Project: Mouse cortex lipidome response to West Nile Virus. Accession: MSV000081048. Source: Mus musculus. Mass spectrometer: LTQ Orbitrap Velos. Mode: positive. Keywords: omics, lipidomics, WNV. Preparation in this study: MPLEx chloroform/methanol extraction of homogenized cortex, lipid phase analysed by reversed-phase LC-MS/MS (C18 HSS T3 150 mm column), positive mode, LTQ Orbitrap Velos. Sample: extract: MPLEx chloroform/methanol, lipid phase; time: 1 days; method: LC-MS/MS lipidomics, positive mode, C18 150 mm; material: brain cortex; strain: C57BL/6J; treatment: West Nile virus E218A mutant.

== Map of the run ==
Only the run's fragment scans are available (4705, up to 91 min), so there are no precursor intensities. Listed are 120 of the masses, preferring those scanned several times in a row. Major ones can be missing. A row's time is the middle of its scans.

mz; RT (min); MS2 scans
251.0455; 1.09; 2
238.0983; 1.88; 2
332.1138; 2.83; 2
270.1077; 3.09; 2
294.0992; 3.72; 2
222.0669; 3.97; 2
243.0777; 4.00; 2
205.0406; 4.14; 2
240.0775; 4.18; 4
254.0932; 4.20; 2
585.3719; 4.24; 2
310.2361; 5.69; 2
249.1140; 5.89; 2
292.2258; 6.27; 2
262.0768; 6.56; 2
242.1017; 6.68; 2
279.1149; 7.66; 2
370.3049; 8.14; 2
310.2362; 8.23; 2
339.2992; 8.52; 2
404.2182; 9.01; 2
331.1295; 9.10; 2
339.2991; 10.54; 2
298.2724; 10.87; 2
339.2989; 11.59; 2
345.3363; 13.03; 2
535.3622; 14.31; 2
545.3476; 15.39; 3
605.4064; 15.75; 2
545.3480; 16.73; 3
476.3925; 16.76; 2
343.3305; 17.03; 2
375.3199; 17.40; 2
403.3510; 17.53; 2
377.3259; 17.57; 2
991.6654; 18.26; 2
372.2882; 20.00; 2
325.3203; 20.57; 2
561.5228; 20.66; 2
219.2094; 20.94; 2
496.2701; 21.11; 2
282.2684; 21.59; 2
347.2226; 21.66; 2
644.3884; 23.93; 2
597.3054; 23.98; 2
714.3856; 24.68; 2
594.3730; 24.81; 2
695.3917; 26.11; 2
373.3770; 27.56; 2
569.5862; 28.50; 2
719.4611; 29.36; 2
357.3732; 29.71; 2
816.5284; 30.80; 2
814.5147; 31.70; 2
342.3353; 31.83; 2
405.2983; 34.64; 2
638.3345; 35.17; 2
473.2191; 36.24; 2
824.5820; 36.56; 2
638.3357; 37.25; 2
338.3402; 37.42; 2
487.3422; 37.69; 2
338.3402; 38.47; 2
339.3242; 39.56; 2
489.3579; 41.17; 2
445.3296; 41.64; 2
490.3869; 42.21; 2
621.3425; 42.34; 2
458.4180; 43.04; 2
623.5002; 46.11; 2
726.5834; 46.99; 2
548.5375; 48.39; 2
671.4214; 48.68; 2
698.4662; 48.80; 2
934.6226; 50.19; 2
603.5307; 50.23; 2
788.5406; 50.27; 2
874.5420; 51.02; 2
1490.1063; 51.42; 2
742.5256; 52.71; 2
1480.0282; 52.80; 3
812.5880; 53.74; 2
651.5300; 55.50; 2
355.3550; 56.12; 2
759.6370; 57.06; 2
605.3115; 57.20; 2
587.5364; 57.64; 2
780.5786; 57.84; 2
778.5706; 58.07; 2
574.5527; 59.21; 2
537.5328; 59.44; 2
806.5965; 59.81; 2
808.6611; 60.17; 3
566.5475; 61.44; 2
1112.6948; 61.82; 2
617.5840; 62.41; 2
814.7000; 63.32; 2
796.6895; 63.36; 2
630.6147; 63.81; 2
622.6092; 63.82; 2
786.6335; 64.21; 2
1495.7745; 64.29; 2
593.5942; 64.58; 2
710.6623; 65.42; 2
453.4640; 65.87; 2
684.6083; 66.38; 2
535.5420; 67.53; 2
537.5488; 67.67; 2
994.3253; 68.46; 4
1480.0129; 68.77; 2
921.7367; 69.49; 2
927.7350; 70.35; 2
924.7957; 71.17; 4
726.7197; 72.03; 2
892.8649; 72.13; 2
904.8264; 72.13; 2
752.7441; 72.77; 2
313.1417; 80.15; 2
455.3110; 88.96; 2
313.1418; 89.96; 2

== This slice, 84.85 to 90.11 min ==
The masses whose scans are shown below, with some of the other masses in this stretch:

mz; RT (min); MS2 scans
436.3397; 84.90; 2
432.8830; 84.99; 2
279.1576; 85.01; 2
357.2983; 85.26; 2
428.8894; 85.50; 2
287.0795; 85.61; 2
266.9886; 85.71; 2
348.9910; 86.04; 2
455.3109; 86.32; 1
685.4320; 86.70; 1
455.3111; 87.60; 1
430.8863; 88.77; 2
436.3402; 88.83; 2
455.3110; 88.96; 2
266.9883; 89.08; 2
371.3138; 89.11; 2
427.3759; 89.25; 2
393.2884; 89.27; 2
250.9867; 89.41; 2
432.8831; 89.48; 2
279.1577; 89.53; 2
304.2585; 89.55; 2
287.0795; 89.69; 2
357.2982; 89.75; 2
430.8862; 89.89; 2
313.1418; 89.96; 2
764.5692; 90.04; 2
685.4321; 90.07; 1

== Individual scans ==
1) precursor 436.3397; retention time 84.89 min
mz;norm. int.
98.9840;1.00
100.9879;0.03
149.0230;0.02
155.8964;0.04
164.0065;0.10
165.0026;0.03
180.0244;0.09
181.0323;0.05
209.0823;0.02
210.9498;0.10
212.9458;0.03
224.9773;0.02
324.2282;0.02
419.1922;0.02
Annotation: Ion formula probably C26H46NO4+. A better scan would help confirm this. Some main peaks are unassigned, so the spectrum may be mixed.

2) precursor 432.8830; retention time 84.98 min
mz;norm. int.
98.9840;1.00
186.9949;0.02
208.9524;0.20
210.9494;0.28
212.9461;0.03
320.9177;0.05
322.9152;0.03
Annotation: Likely inorganic or metal-containing ion. Estimated probability 0.80.

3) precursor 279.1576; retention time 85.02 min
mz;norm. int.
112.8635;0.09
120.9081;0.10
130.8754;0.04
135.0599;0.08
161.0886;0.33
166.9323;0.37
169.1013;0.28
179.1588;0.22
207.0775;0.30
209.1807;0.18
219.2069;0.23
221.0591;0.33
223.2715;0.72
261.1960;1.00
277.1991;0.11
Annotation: Composition C16H23O4+; not identified further. A better scan would help confirm this. Some main peaks are unassigned, so the spectrum may be mixed.

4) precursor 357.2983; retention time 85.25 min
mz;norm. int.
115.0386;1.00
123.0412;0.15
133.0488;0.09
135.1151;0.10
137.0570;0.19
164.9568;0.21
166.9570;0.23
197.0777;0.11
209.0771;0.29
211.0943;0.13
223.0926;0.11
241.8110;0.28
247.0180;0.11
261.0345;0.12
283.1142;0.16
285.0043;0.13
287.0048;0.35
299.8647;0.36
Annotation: Ion C21H41O4+, likely [M+H]+ of C21H40O4; structure open.

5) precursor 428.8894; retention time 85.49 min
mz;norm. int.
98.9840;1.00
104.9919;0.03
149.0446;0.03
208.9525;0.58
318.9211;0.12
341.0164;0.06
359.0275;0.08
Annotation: Composition C9H16Cl6O4P+; not identified further.

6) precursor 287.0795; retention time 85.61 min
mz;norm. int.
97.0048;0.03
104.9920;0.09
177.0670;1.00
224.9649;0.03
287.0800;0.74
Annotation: Ion formula probably C9H21O6P2+. Estimated probability 0.67.
Ranked candidates for C9H20O6P2 [M+H]+: CCC1(COP(C)(=O)OC)COP(C)(=O)OC1: 29%; other: 71%
Peak assignments: m/z 287.0800 C9H21O6P2+ precursor; m/z 177.0670 C7H14O3P+

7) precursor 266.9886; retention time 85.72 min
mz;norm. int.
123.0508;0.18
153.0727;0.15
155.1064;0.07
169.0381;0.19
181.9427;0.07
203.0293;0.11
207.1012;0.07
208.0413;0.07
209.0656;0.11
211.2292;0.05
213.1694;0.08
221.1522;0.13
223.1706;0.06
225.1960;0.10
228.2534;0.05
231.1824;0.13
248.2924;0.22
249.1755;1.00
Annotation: Likely inorganic or metal-containing ion. A better scan would help confirm this. Estimated probability 0.78.

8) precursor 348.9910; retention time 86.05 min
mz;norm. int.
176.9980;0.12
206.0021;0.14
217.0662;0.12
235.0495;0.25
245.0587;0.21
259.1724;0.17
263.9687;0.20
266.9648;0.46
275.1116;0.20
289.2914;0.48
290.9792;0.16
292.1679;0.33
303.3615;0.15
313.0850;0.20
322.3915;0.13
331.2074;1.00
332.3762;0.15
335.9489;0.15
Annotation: Unassigned.

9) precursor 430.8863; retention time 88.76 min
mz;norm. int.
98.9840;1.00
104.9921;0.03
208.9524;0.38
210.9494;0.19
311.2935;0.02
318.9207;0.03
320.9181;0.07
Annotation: Likely inorganic or metal-containing ion. Estimated probability 0.80.

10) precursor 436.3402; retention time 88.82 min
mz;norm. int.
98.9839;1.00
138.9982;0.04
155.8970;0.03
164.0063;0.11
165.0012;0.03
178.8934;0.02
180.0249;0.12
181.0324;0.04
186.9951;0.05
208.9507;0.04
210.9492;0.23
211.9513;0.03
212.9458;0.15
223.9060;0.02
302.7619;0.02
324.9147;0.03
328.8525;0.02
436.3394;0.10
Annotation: Ion formula probably C26H46NO4+. A better scan would help confirm this. Some main peaks are unassigned, so the spectrum may be mixed.

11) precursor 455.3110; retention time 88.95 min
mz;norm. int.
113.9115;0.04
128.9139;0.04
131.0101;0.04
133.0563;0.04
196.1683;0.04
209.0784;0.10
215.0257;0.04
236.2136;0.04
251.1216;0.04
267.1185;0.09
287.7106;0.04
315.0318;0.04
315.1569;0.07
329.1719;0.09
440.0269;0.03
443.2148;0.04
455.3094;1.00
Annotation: Ion formula probably C27H44NaO4+.

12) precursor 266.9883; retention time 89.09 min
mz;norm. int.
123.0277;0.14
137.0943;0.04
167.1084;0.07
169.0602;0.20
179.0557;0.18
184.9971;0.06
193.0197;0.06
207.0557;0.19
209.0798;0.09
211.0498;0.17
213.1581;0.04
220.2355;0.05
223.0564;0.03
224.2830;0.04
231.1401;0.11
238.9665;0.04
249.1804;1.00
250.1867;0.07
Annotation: Likely inorganic or metal-containing ion. A better scan would help confirm this. Estimated probability 0.78.

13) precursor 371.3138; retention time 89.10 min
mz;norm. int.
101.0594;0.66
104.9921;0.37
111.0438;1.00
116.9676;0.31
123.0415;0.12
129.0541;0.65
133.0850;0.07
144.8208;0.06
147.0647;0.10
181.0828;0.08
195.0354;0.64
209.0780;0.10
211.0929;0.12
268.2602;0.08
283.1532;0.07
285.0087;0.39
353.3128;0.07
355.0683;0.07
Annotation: Tentatively Di(2-ethylhexyl) adipate, CCCCC(CC)COC(=O)CCCCC(=O)OCC(CC)CCCC or a related isomer (C22H42O4, [M+H]+). Estimated probability 0.67. Likely class: Fatty Acyls.
Ranked candidates for C22H42O4 [M+H]+: Di(2-ethylhexyl) adipate, CCCCC(CC)COC(=O)CCCCC(=O)OCC(CC)CCCC: 37%; Dioctyl adipate, CCCCCCCCOC(=O)CCCCC(=O)OCCCCCCCC: 5%; other: 58%
Peak assignments: m/z 147.0647 C6H11O4+; m/z 129.0541 C6H9O3+; m/z 111.0438 C6H7O2+; m/z 101.0594 C5H9O2+

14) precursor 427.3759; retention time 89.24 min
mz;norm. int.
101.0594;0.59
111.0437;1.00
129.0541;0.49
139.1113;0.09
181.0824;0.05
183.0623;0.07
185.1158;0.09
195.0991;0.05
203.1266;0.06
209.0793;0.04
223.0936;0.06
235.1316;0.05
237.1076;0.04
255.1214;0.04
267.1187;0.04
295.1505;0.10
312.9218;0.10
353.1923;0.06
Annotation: Ion C26H51O4+, likely [M+H]+ of C26H50O4; structure open. Estimated probability 0.95. Likely class: Fatty Acyls.
Ranked candidates for C26H50O4 [M+H]+: bis(8-methylnonyl) hexanedioate, CC(C)CCCCCCCOC(=O)CCCCC(=O)OCCCCCCCC(C)C: 21%; didecyl hexanedioate, CCCCCCCCCCOC(=O)CCCCC(=O)OCCCCCCCCCC: 8%; bis(5-methyl-2-propan-2-ylhexyl) hexanedioate, CC(C)CCC(COC(=O)CCCCC(=O)OCC(CCC(C)C)C(C)C)C(C)C: 3%; other: 68%
Peak assignments: m/z 203.1266 C10H19O4+; m/z 185.1158 C10H17O3+; m/z 139.1113 C9H15O+; m/z 129.0541 C6H9O3+; m/z 111.0437 C6H7O2+; m/z 101.0594 C5H9O2+

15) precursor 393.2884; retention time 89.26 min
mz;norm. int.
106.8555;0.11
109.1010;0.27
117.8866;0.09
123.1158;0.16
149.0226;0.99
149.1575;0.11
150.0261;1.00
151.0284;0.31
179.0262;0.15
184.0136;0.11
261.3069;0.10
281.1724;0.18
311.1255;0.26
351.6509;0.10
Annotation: Fragments with one fitting formula: 123.1158 C9H15+, 109.1010 C8H13+.

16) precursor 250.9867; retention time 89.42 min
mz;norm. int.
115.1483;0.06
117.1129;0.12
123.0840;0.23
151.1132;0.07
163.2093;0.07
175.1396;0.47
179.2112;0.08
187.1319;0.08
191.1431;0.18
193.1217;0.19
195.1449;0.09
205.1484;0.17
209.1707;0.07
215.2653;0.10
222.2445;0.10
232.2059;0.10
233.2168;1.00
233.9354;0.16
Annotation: Likely inorganic or metal-containing ion. A better scan would help confirm this. Estimated probability 0.78.

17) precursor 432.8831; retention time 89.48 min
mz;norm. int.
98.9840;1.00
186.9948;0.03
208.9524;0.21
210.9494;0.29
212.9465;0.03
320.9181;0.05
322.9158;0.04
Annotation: Likely inorganic or metal-containing ion. Estimated probability 0.80.

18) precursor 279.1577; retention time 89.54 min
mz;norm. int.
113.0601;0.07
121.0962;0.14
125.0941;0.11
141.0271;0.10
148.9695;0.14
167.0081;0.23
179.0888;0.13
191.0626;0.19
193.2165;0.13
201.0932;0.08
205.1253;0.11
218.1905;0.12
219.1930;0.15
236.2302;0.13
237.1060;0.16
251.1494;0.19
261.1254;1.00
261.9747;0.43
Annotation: Composition C16H23O4+; not identified further. A better scan would help confirm this. Some main peaks are unassigned, so the spectrum may be mixed.

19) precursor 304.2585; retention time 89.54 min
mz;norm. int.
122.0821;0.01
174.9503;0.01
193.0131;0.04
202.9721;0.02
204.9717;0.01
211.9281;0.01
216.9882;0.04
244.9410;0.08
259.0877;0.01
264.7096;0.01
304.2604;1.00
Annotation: Composition C18H35NNaO+; not identified further. Another ion of the same compound would help confirm this.

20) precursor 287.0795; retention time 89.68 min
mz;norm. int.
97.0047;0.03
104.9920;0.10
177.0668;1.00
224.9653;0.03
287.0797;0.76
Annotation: Ion formula probably C9H21O6P2+. Estimated probability 0.67.
Ranked candidates for C9H20O6P2 [M+H]+: CCC1(COP(C)(=O)OC)COP(C)(=O)OC1: 29%; other: 71%
Peak assignments: m/z 287.0797 C9H21O6P2+ precursor; m/z 177.0668 C7H14O3P+

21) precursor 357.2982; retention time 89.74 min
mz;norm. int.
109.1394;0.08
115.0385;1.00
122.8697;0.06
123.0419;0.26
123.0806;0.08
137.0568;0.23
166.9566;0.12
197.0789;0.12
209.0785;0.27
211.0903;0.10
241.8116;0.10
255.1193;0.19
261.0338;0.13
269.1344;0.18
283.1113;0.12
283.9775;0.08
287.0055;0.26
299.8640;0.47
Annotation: Ion C21H41O4+, likely [M+H]+ of C21H40O4; structure open.

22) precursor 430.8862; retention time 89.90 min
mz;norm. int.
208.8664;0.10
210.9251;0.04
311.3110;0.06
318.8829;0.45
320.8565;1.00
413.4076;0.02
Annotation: Likely inorganic or metal-containing ion. A better scan would help confirm this. Estimated probability 0.78.

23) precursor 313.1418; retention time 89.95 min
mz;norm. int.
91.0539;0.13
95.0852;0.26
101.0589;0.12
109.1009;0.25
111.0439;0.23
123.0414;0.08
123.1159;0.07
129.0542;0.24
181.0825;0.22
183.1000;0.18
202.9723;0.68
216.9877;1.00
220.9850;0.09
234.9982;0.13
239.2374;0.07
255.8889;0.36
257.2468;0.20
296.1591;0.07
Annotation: Ion formula probably C19H21O4+. The call may need more than this one scan.

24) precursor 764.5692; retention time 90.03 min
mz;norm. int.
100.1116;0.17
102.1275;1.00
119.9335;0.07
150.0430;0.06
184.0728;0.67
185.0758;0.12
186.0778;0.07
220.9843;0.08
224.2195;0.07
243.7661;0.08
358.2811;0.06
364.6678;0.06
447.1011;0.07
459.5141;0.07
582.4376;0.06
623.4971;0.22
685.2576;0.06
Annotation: Fragments with one fitting formula: 102.1275 C6H16N+, 100.1116 C6H14N+.

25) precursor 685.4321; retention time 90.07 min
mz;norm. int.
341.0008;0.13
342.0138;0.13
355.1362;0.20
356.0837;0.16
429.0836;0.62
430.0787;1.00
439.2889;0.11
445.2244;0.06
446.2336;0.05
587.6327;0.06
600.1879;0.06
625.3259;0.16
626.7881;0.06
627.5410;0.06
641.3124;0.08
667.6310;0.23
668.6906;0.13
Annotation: Composition C42H63NaO4P+; not identified further. Another ion of the same compound would help confirm this.

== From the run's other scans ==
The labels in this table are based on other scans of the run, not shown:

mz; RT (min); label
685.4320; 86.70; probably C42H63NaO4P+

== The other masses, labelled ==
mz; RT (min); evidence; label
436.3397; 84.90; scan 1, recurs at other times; tentatively C26H46NO4+ (the spectrum may be mixed) (perhaps background, or a peak's tail)
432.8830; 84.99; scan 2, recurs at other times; probably an inorganic or metal-containing ion (perhaps background, or a peak's tail)
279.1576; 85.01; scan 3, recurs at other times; probably C16H23O4+ (the spectrum may be mixed) (perhaps background, or a peak's tail)
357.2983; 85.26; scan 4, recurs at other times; probably C21H40O4 [M+H]+ (perhaps background, or a peak's tail)
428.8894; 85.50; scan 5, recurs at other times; probably C9H16Cl6O4P+ (perhaps background, or a peak's tail)
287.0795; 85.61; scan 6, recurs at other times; tentatively C9H21O6P2+ (perhaps background, or a peak's tail)
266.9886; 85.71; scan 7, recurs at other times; probably an inorganic or metal-containing ion (perhaps background, or a peak's tail)
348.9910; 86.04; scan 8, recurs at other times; unassigned (perhaps background, or a peak's tail)
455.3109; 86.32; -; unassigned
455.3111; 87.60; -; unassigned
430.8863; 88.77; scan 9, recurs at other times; probably an inorganic or metal-containing ion (perhaps background, or a peak's tail)
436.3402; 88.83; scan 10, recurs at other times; tentatively C26H46NO4+ (the spectrum may be mixed) (perhaps background, or a peak's tail)
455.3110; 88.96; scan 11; tentatively C27H44NaO4+
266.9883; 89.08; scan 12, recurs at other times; probably an inorganic or metal-containing ion (perhaps background, or a peak's tail)
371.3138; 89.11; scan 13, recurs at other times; tentatively Di(2-ethylhexyl) adipate or an isomer, C22H42O4 [M+H]+, usually a lab contaminant (perhaps background, or a peak's tail)
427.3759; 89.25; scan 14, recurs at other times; probably C26H50O4 [M+H]+ (perhaps background, or a peak's tail)
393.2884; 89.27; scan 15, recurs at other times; unassigned (perhaps background, or a peak's tail)
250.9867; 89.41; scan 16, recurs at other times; probably an inorganic or metal-containing ion (perhaps background, or a peak's tail)
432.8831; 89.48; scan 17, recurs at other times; probably an inorganic or metal-containing ion (perhaps background, or a peak's tail)
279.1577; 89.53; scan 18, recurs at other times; probably C16H23O4+ (the spectrum may be mixed) (perhaps background, or a peak's tail)
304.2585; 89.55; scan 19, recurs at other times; probably C18H35NNaO+ (perhaps background, or a peak's tail)
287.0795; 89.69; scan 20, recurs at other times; tentatively C9H21O6P2+ (perhaps background, or a peak's tail)
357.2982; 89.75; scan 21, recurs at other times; probably C21H40O4 [M+H]+ (perhaps background, or a peak's tail)
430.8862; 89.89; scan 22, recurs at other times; probably an inorganic or metal-containing ion (perhaps background, or a peak's tail)
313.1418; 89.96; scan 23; tentatively C19H21O4+
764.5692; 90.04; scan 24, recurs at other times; unassigned (perhaps background, or a peak's tail)
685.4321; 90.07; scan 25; probably C42H63NaO4P+